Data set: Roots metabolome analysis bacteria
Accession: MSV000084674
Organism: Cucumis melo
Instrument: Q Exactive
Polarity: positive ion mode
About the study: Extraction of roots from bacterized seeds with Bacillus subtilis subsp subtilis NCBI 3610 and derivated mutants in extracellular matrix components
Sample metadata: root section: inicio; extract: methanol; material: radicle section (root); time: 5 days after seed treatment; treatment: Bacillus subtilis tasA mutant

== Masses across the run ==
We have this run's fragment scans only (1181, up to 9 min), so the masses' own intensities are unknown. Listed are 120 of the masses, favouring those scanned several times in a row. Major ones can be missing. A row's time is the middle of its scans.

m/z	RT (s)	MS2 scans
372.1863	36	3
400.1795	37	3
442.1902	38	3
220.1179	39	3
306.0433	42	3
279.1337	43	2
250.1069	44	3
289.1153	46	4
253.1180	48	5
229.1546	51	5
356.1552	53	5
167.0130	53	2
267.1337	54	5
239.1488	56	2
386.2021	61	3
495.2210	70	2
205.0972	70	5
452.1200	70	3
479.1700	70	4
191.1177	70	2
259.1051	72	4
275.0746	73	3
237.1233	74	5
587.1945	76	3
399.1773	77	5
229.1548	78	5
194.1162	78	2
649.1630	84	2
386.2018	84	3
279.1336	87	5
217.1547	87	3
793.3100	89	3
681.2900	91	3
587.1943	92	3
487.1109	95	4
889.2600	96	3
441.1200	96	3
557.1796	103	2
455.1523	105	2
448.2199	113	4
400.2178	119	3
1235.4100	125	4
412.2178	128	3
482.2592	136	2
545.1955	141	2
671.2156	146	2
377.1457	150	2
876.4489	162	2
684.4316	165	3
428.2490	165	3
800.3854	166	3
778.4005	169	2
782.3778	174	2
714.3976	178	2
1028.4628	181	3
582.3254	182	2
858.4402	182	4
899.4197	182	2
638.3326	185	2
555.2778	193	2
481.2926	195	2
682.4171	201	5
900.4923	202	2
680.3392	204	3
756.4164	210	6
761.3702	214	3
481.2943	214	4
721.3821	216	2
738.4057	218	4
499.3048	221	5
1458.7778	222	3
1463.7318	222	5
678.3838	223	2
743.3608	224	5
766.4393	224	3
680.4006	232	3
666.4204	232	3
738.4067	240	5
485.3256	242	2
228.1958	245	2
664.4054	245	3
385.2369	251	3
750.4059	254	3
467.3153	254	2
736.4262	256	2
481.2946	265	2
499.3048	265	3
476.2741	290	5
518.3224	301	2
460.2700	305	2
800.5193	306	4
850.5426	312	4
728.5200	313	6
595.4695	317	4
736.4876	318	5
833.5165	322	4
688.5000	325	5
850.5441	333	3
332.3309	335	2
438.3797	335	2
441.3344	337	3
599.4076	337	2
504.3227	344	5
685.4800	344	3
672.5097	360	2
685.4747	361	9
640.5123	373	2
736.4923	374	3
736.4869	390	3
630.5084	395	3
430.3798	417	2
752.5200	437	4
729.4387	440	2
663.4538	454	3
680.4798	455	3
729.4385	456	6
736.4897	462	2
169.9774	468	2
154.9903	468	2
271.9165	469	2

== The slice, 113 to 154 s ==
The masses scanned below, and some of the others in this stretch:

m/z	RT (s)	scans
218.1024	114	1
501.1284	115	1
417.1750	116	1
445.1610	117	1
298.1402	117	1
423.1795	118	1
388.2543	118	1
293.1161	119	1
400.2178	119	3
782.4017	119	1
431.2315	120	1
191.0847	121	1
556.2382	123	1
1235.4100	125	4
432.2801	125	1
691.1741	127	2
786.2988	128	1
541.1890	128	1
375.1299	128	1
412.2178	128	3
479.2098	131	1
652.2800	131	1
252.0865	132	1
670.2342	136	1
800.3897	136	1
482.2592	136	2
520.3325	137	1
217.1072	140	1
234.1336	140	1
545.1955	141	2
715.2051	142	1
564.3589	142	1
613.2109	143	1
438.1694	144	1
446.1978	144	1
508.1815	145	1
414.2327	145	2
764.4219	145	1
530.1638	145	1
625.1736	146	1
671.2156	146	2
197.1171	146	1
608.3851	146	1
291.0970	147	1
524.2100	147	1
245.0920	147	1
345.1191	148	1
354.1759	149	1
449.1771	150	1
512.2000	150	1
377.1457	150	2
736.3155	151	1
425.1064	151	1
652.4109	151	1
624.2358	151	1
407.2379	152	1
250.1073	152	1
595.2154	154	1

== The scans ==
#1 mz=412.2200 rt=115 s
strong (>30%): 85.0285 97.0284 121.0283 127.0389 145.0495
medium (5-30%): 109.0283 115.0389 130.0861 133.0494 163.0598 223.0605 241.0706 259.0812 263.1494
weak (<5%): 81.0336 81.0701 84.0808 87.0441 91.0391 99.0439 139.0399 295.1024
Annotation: Tentatively 3-Hexenylvicianoside, CCC=CCCOC1OC(COC2OCC(O)C(O)C2O)C(O)C(O)C1O or a related isomer (C17H30O10, [M+NH4]+). (p = 0.61).
Peaks: 263.1494: C12H23O6+ (loss of C5H11NO4); 223.0605: C11H11O5+; 163.0598: C6H11O5+; 145.0495: C6H9O4+; 133.0494: C5H9O4+; 127.0389: C6H7O3+; 121.0283: C7H5O2+; 115.0389: C5H7O3+; 109.0283: C6H5O2+; 99.0439: C5H7O2+; 97.0284: C5H5O2+; 85.0285: C4H5O2+

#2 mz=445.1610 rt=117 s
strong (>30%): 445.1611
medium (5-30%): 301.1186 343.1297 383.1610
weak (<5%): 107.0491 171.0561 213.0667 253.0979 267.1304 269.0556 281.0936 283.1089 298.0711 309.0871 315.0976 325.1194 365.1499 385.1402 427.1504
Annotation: Likely formula C17H30N2O8S ([M+Na]+, ion C17H30N2NaO8S+). Another ion of the same compound would help confirm this. (p = 0.92).
Peaks: 445.1611: precursor; 427.1504: C17H28N2NaO7S+ (loss of H2O); 385.1402: C15H26N2NaO6S+ (loss of C2H4O2); 383.1610: C16H28N2NaO5S+ (loss of CH2O3); 365.1499: C16H26N2NaO4S+ (loss of CH4O4); 343.1297: C13H24N2NaO5S+ (loss of C4H6O3); 315.0976: C11H20N2NaO5S+ (loss of C6H10O3); 309.0871: C12H18N2NaO4S+ (loss of C5H12O4); 283.1089: C11H20N2NaO3S+ (loss of C6H10O5); 253.0979: C10H18N2NaO2S+ (loss of C7H12O6)

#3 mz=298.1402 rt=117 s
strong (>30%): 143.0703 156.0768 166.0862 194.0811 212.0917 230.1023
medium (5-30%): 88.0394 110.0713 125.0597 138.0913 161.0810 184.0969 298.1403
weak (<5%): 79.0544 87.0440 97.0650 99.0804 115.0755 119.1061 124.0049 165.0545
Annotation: Low-mass fragments fit 156.0768 C6H10N3O2+, 143.0703 C7H11O3+, 138.0913 C8H12NO+, 125.0597 C7H9O2+, 110.0713 C5H8N3+, 88.0394 C3H6NO2+. Ranked ion formulas (unconfirmed): C13H20N3O5+ 0.20. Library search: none.

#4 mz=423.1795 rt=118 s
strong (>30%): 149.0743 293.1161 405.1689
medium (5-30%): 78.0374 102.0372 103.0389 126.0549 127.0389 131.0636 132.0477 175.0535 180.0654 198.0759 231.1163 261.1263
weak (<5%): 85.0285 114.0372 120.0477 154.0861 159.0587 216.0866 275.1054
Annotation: Comes out with scan 2, and the two masses fit one molecule, C17H30N2O8S, as [M+Na]+ there and [M+H]+ here. The ion is then C17H31N2O8S+.
Possible structures for C17H30N2O8S [M+H]+ (probability): 11% CC(C)(CO)C(O)C(=O)NCCC(=O)NCCSC(=O)CC(O)CCC(=O)O; 5% CC(O)(CC(=O)O)CC(=O)SCCNC(=O)CCNC(=O)C(O)C(C)(C)CO (in silico); 84% something else
Peaks: 405.1689: C17H29N2O7S+ (loss of H2O); 293.1161: C11H21N2O5S+ (loss of C6H10O3); 275.1054: C11H19N2O4S+ (loss of C6H12O4); 261.1263: C11H21N2O3S+ (loss of C6H10O5); 231.1163: C10H19N2O2S+ (loss of C7H12O6); 216.0866: C9H14NO5+; 198.0759: C9H12NO4+; 180.0654: C9H10NO3+; 154.0861: C8H12NO2+; 149.0743: C5H13N2OS+; 132.0477: C5H10NOS+; 131.0636: C5H11N2S+; 127.0389: C6H7O3+; 126.0549: C6H8NO2+; 120.0477: C4H10NOS+; 103.0389: C4H7O3+; 102.0372: C4H8NS+; 85.0285: C4H5O2+; 78.0374: C2H8NS+

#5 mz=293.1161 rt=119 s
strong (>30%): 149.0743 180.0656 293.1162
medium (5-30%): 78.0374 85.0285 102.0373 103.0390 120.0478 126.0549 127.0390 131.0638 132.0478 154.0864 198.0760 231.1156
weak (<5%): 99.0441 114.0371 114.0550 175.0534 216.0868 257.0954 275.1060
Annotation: The ion is C11H21N2O5S+. (p = 0.91).
Peaks: 293.1162: precursor; 275.1060: C11H19N2O4S+ (loss of H2O); 231.1156: C10H19N2O2S+ (loss of CH2O3); 198.0760: C9H12NO4+; 180.0656: C9H10NO3+; 175.0534: C6H11N2O2S+ (loss of C5H10O3); 154.0864: C8H12NO2+ (loss of C3H9NO3S); 149.0743: C5H13N2OS+ (loss of C6H8O4); 132.0478: C5H10NOS+ (loss of C6H11NO4); 131.0638: C5H11N2S+ (loss of C6H10O5); 127.0390: C6H7O3+ (loss of C5H14N2O2S); 126.0549: C6H8NO2+ (loss of C5H13NO3S); 120.0478: C4H10NOS+ (loss of C7H11NO4); 103.0390: C4H7O3+ (loss of C7H14N2O2S); 102.0373: C4H8NS+ (loss of C7H13NO5); 85.0285: C4H5O2+; 78.0374: C2H8NS+

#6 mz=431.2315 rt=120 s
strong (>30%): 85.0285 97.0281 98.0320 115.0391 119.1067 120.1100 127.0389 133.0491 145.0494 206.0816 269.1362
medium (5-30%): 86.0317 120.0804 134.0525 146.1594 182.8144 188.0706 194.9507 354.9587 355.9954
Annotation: The ion is C17H36NO11+. What was isolated is the M+1 isotope of that ion. (p = 0.97)

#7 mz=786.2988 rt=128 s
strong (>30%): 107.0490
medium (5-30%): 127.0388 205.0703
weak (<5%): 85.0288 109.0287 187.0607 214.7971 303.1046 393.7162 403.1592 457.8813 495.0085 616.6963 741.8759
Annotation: Low-mass fragments fit 127.0388 C6H7O3+, 107.0490 C7H7O+. Formula: undetermined. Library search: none.

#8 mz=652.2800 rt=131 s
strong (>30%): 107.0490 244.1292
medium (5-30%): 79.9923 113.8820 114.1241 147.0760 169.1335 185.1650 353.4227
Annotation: Low-mass fragments fit 169.1335 C9H17N2O+, 147.0760 C5H11N2O3+, 107.0490 C7H7O+. Formula: undetermined. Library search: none.

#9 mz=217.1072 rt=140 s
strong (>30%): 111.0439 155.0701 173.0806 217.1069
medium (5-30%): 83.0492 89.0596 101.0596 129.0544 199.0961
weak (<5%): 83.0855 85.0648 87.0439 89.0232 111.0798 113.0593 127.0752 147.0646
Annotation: The ion is C10H17O5+. (p = 0.99).
Peaks: 217.1069: precursor; 199.0961: C10H15O4+ (loss of H2O); 173.0806: C8H13O4+ (loss of C2H4O); 155.0701: C8H11O3+ (loss of C2H6O2); 129.0544: C6H9O3+ (loss of C4H8O2); 127.0752: C7H11O2+ (loss of C3H6O3); 111.0439: C6H7O2+ (loss of C4H10O3); 101.0596: C5H9O2+ (loss of C5H8O3); 89.0596: C4H9O2+ (loss of C6H8O3); 83.0492: C5H7O+ (loss of C5H10O4)

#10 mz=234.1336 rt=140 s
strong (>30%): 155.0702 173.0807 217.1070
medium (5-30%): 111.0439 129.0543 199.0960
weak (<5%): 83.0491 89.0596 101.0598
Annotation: The ion is C10H20NO5+. (p = 1.00).
Peaks: 217.1070: C10H17O5+ (loss of NH3); 199.0960: C10H15O4+ (loss of H2O + NH3); 173.0807: C8H13O4+ (loss of C2H7NO); 155.0702: C8H11O3+; 129.0543: C6H9O3+ (loss of C4H11NO2); 111.0439: C6H7O2+

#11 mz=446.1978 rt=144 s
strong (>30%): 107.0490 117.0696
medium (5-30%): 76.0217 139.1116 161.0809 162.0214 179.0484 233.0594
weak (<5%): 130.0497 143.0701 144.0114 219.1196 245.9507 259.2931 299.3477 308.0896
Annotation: Low-mass fragments fit 161.0809 C7H13O4+, 139.1116 C9H15O+, 117.0696 C9H9+, 107.0490 C7H7O+. Ranked ion formulas (unconfirmed): C24H32NO5S+ 0.17. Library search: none.

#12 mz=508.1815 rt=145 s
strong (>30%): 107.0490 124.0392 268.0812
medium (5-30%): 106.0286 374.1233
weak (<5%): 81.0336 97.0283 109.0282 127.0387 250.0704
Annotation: Best ion formula, uncertain: C24H30NO11+. (p = 0.85). Likely class: Organooxygen compounds.
Peaks: 374.1233: C19H20NO7+ (loss of C5H10O4); 268.0812: C12H14NO6+; 250.0704: C12H12NO5+; 124.0392: C6H6NO2+; 107.0490: C7H7O+; 106.0286: C6H4NO+

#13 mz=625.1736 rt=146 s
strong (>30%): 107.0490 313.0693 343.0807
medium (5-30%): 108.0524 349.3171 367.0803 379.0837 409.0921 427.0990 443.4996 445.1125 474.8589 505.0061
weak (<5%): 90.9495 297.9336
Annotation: The ion is C28H33O16+. (p = 1.00). Likely class: Flavonoids.
Peaks: 445.1125: C22H21O10+ (loss of C6H12O6); 367.0803: C20H15O7+; 343.0807: C18H15O7+; 313.0693: C17H13O6+; 107.0490: C7H7O+

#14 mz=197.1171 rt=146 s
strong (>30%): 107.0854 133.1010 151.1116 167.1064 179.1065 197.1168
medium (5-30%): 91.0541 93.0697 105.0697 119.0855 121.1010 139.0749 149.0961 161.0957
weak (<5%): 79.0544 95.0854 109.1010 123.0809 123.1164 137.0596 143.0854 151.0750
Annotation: Likely formula C11H16O3 ([M+H]+, ion C11H17O3+). (p = 0.95).
Peaks: 197.1168: precursor; 179.1065: C11H15O2+ (loss of H2O); 167.1064: C10H15O2+ (loss of CH2O); 161.0957: C11H13O+ (loss of 2 H2O); 151.1116: C10H15O+ (loss of CH2O2); 149.0961: C10H13O+ (loss of CH4O2); 139.0749: C8H11O2+ (loss of C3H6O); 133.1010: C10H13+ (loss of CH2O2 + H2O); 121.1010: C9H13+ (loss of C2H4O3); 119.0855: C9H11+ (loss of C2H6O3); 107.0854: C8H11+ (loss of C3H6O3); 105.0697: C8H9+ (loss of C3H8O3); 93.0697: C7H9+ (loss of C4H8O3); 91.0541: C7H7+ (loss of C4H10O3)

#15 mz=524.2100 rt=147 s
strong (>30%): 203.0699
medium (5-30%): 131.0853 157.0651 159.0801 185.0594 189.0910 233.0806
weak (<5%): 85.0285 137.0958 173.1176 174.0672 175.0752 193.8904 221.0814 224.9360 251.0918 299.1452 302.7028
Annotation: Likely formula C25H30O11 ([M+NH4]+, ion C25H34NO11+). (p = 0.97).
Peaks: 233.0806: C13H13O4+; 221.0814: C12H13O4+; 203.0699: C12H11O3+; 189.0910: C12H13O2+; 185.0594: C12H9O2+; 159.0801: C11H11O+; 157.0651: C11H9O+; 131.0853: C10H11+; 85.0285: C4H5O2+

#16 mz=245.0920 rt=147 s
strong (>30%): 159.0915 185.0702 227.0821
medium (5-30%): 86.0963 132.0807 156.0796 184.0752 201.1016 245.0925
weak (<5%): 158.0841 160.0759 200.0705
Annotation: The ion is C13H13N2O3+. (p = 1.00).
Peaks: 245.0925: precursor; 227.0821: C13H11N2O2+ (loss of H2O); 201.1016: C12H13N2O+ (loss of CO2); 200.0705: C12H10NO2+ (loss of CH3NO); 185.0702: C11H9N2O+ (loss of C2H4O2); 184.0752: C12H10NO+ (loss of CH3NO2); 160.0759: C10H10NO+ (loss of C3H3NO2); 159.0915: C10H11N2+ (loss of C3H2O3); 132.0807: C9H10N+ (loss of C4H3NO3)

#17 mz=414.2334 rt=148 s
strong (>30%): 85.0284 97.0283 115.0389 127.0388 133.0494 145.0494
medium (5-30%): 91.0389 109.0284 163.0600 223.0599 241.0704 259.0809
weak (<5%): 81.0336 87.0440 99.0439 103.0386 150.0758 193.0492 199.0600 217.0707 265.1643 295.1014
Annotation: Likely formula C17H32O10 ([M+NH4]+, ion C17H36NO10+). (p = 1.00).
Possible structures for C17H32O10 [M+NH4]+ (probability): 42% hexyl 6-O-pentopyranosylhexopyranoside, CCCCCCOC1OC(COC2OCC(O)C(O)C2O)C(O)C(O)C1O; 9% 1-Hexanol arabinosylglucoside, CCCCCCOC1OC(COC2OC(CO)C(O)C2O)C(O)C(O)C1O; 49% something else
Peaks: 223.0599: C11H11O5+; 163.0600: C6H11O5+; 145.0494: C6H9O4+; 133.0494: C5H9O4+; 127.0388: C6H7O3+; 115.0389: C5H7O3+; 109.0284: C6H5O2+; 99.0439: C5H7O2+; 97.0283: C5H5O2+; 91.0389: C3H7O3+; 87.0440: C4H7O2+; 85.0284: C4H5O2+

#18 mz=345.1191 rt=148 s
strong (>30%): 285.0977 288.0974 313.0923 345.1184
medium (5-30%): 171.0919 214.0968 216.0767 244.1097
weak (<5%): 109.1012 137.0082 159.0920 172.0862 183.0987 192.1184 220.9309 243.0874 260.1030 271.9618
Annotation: Likely formula C16H16N4O5 ([M+H]+, ion C16H17N4O5+). (p = 0.96). Likely class: Pteridines and derivatives.
Peaks: 345.1184: precursor; 313.0923: C15H13N4O4+ (loss of CH4O); 288.0974: C14H14N3O4+ (loss of C2H3NO); 285.0977: C14H13N4O3+ (loss of C2H4O2); 243.0874: C12H11N4O2+ (loss of C4H6O3); 216.0767: C11H10N3O2+ (loss of C5H7NO3); 214.0968: C12H12N3O+ (loss of C4H5NO4); 171.0919: C11H11N2+ (loss of C5H6N2O5)

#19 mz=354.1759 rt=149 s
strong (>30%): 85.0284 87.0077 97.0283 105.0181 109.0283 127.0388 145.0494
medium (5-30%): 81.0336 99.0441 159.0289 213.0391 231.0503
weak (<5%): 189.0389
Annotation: Likely formula C14H24O9 ([M+NH4]+, ion C14H28NO9+). (p = 1.00). Likely class: Fatty Acyls.
Possible structures for C14H24O9 [M+NH4]+ (probability): 7% CC(C)CCOC1OC(COC(=O)CC(=O)O)C(O)C(O)C1O (in silico); 5% CCCCCOC1OC(COC(=O)CC(=O)O)C(O)C(O)C1O (in silico); 88% something else
Peaks: 189.0389: C7H9O6+; 159.0289: C6H7O5+; 145.0494: C6H9O4+; 127.0388: C6H7O3+; 109.0283: C6H5O2+; 105.0181: C3H5O4+; 99.0441: C5H7O2+; 97.0283: C5H5O2+; 87.0077: C3H3O3+; 85.0284: C4H5O2+; 81.0336: C5H5O+

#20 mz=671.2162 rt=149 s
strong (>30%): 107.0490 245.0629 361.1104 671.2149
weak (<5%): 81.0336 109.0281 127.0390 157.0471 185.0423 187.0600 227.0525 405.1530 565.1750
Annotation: Likely formula C28H40O17 ([M+Na]+, ion C28H40NaO17+). (p = 0.99).
Peaks: 671.2149: precursor; 361.1104: C13H22NaO10+; 245.0629: C8H14NaO7+; 107.0490: C7H7O+

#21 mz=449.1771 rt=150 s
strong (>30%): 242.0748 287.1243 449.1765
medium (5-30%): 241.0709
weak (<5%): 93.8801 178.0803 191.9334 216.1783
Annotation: Neutral losses: C6H10O5 to 287.1243. Ranked ion formulas (unconfirmed): C19H33N2O6S2+ 0.41. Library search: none.

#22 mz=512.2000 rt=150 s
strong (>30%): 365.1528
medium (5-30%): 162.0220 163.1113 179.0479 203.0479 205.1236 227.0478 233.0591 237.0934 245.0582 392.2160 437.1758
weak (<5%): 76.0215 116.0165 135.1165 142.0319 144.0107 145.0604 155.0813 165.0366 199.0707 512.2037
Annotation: Ranked ion formulas (unconfirmed): C30H30N3O3S+ 0.17. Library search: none.

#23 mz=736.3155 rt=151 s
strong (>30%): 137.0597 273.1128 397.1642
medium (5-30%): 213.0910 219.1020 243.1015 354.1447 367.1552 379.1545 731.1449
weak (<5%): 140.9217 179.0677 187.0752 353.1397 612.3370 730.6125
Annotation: Ranked ion formulas (unconfirmed): C36H50NO15+ 0.24. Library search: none.

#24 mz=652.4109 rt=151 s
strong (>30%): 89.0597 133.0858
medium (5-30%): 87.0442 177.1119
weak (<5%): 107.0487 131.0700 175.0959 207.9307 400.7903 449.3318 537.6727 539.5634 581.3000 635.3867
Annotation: C28H58O15, [M+NH4]+: HO-PEG14-OH or an isomer (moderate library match). O(CCOCCOCCO)CCOCCOCCOCCOCCOCCOCCOCCOCCOCCOCCO.
Peaks: 635.3867: C28H59O15+ (loss of NH3); 177.1119: C8H17O4+; 175.0959: C8H15O4+; 133.0858: C6H13O3+; 131.0700: C6H11O3+; 89.0597: C4H9O2+; 87.0442: C4H7O2+

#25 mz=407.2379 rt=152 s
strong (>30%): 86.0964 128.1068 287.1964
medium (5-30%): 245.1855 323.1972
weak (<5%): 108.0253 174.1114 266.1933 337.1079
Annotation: Low-mass fragments fit 128.1068 C7H14NO+, 86.0964 C5H12N+. Ranked ion formulas (unconfirmed): C18H35N2O8+ 0.48. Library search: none.

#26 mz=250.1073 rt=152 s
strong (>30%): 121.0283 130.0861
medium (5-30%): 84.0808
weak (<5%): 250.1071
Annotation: Likely formula C13H15NO4 ([M+H]+, ion C13H16NO4+). (p = 0.98).
Possible structures for C13H15NO4 [M+H]+ (probability): 12% 1-(4-hydroxybenzoyl)piperidine-2-carboxylic acid, O=C(O)C1CCCCN1C(=O)c1ccc(O)cc1; 5% 1-(4-hydroxybenzoyl)-2-methylpyrrolidine-2-carboxylic acid, CC1(C(=O)O)CCCN1C(=O)c1ccc(O)cc1; 83% something else
Peaks: 250.1071: precursor; 130.0861: C6H12NO2+ (loss of C7H4O2); 121.0283: C7H5O2+ (loss of C6H11NO2); 84.0808: C5H10N+ (loss of C8H6O4)

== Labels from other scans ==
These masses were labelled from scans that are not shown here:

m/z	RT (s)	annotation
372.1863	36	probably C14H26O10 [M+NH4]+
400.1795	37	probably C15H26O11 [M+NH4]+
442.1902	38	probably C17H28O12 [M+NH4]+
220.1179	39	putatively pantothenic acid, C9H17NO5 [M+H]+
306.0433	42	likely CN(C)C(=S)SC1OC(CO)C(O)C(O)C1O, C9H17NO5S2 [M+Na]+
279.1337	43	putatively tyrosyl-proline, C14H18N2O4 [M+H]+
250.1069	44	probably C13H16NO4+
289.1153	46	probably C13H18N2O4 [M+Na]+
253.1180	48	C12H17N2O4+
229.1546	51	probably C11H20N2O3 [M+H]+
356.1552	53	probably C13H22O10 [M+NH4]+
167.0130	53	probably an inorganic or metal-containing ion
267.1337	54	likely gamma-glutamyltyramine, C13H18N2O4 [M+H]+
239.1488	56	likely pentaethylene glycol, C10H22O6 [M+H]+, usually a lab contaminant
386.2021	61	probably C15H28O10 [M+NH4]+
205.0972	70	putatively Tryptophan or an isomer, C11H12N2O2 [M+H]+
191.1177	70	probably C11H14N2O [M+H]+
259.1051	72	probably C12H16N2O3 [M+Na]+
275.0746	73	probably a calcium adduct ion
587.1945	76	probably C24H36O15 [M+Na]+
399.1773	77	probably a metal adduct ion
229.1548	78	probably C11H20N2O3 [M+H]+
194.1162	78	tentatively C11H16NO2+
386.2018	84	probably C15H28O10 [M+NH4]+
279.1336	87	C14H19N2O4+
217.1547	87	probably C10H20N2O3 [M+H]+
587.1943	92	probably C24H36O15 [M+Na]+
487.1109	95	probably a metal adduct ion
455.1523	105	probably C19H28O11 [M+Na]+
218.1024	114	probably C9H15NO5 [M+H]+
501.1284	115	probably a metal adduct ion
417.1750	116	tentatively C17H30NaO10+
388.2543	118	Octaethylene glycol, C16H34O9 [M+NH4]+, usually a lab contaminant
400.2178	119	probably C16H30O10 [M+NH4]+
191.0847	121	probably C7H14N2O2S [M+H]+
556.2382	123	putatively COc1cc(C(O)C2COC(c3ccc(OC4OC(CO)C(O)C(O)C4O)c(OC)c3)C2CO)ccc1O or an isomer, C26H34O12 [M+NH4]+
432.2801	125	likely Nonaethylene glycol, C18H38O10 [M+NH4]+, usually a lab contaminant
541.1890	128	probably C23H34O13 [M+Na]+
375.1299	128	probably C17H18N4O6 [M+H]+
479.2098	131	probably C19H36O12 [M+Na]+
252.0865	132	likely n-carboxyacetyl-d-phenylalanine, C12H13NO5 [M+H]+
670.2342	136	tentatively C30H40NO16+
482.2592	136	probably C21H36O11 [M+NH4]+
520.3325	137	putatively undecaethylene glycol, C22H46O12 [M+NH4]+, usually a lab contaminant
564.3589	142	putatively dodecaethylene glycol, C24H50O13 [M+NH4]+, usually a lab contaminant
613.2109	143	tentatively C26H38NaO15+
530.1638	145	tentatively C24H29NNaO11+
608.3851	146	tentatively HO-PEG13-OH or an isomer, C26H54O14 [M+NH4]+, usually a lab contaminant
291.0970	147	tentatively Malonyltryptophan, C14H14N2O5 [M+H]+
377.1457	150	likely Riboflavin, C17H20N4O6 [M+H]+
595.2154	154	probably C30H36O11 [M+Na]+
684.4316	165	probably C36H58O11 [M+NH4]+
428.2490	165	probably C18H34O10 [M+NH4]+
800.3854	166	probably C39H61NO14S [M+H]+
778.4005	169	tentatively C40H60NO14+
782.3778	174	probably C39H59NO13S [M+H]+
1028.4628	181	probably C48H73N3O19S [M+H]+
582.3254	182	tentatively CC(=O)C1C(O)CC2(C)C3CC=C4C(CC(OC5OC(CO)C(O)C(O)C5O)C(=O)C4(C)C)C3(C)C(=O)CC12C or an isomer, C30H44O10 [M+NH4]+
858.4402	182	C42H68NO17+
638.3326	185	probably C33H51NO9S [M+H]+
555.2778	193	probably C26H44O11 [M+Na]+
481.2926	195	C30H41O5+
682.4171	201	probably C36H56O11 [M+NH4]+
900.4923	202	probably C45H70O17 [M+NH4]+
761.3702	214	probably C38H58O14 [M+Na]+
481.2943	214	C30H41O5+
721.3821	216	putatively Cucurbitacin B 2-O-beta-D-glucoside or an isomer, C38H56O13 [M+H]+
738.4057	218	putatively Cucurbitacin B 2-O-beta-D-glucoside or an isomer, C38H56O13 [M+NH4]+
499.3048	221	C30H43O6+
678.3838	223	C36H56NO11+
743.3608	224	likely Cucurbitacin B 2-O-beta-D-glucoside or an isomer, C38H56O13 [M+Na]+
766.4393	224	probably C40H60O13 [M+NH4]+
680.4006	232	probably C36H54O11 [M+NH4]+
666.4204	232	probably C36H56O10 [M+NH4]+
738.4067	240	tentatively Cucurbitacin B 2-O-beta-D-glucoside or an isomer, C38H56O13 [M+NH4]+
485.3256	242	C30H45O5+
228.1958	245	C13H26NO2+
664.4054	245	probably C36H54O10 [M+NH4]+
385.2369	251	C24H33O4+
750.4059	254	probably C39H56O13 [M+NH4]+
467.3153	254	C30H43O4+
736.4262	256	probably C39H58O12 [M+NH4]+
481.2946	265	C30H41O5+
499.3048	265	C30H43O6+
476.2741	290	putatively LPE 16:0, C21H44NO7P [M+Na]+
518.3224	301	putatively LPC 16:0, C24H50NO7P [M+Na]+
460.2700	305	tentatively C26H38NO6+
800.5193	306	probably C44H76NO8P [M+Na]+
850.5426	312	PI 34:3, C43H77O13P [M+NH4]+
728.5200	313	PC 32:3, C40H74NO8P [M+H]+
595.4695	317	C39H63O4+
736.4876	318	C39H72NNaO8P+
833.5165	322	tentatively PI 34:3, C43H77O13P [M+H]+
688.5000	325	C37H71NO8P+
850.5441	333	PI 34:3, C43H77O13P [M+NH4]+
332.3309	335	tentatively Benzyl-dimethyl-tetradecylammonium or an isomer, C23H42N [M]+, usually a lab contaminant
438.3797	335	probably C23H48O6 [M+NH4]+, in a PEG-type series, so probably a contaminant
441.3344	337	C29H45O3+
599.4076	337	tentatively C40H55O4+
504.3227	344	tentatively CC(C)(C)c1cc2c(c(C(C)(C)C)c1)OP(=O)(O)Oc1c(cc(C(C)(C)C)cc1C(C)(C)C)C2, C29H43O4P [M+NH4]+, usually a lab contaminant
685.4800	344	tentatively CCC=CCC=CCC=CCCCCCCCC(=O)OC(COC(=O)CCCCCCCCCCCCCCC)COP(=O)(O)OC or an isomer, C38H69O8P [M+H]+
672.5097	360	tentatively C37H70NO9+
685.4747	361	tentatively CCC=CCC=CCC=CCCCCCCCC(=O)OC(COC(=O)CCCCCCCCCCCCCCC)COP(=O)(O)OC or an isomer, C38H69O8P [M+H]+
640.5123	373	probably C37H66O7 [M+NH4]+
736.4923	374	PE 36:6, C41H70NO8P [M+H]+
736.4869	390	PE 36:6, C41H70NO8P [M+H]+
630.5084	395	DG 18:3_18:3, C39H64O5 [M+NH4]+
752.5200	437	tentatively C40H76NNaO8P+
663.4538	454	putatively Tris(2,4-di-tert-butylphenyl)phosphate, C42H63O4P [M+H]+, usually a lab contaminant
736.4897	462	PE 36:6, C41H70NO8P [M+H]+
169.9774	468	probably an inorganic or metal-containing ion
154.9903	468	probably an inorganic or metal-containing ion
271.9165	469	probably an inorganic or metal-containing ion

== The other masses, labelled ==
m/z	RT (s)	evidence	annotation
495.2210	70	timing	probably [2M+Na]+ of the molecule that gives 259.1051 (C12H16N2O3)
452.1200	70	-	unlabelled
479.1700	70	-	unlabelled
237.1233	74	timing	probably [M+H]+ of the molecule that gives 259.1051 (C12H16N2O3)
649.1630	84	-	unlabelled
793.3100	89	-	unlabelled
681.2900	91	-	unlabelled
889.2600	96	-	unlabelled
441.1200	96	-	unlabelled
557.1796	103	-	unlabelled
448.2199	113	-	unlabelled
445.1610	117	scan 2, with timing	probably [M+Na]+ of the molecule that gives 423.1795 (C17H30N2O8S)
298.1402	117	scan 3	unlabelled
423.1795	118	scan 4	probably C17H30N2O8S [M+H]+
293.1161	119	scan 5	C11H21N2O5S+
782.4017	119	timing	probably [2M+NH4]+ of the molecule that gives 400.2178 (C16H30O10)
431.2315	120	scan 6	perhaps an isotope peak of C17H36NO11+
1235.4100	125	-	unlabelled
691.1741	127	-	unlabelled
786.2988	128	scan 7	unlabelled
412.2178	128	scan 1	tentatively 3-Hexenylvicianoside or an isomer, C17H30O10 [M+NH4]+
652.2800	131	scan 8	unlabelled
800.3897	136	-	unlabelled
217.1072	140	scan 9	C10H17O5+
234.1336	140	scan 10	C10H20NO5+
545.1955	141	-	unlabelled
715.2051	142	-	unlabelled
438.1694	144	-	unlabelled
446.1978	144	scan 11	unlabelled
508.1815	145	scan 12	tentatively C24H30NO11+
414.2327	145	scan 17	probably C17H32O10 [M+NH4]+
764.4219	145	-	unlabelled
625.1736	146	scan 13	C28H33O16+
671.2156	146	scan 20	probably C28H40O17 [M+Na]+
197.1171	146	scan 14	probably C11H16O3 [M+H]+
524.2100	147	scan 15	probably C25H30O11 [M+NH4]+
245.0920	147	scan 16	C13H13N2O3+
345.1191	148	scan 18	probably C16H16N4O5 [M+H]+
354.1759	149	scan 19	probably C14H24O9 [M+NH4]+
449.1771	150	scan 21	unlabelled
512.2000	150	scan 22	unlabelled
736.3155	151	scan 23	unlabelled
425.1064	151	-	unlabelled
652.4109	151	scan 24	tentatively HO-PEG14-OH or an isomer, C28H58O15 [M+NH4]+, usually a lab contaminant
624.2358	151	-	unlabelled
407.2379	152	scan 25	unlabelled
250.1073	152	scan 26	probably C13H15NO4 [M+H]+
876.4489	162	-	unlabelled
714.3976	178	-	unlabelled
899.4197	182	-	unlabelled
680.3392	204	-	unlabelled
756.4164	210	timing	probably [M+NH4]+ of the molecule that gives 761.3702 (C38H58O14)
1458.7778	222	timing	probably [2M+NH4]+ of the molecule that gives 738.4057 (putatively Cucurbitacin B 2-O-beta-D-glucoside or an isomer)
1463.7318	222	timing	probably [2M+Na]+ of the molecule that gives 738.4057 (putatively Cucurbitacin B 2-O-beta-D-glucoside or an isomer)
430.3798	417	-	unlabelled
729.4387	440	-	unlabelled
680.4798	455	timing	probably [M+NH4]+ of the molecule that gives 663.4538 (putatively Tris(2,4-di-tert-butylphenyl)phosphate), usually a lab contaminant
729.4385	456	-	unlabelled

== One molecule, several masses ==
- At 72 s, 3 masses probably come from one molecule, C12H16N2O3: 259.1051 [M+Na]+, 237.1233 [M+H]+ and 495.2210 [2M+Na]+.
- At 118 s, 2 masses probably come from one molecule, C17H30N2O8S: 423.1795 [M+H]+ and 445.1610 [M+Na]+.
- At 119 s, 2 masses probably come from one molecule, C16H30O10: 400.2178 [M+NH4]+ and 782.4017 [2M+NH4]+.
- At 214 s, 2 masses probably come from one molecule, C38H58O14: 761.3702 [M+Na]+ and 756.4164 [M+NH4]+.
- At 218 s, 3 masses probably come from one molecule, putatively Cucurbitacin B 2-O-beta-D-glucoside or an isomer (C38H56O13): 738.4057 [M+NH4]+, 1463.7318 [2M+Na]+ and 1458.7778 [2M+NH4]+.
- At 454 s, 2 masses probably come from one molecule, putatively Tris(2,4-di-tert-butylphenyl)phosphate (C42H63O4P), usually a lab contaminant: 663.4538 [M+H]+ and 680.4798 [M+NH4]+.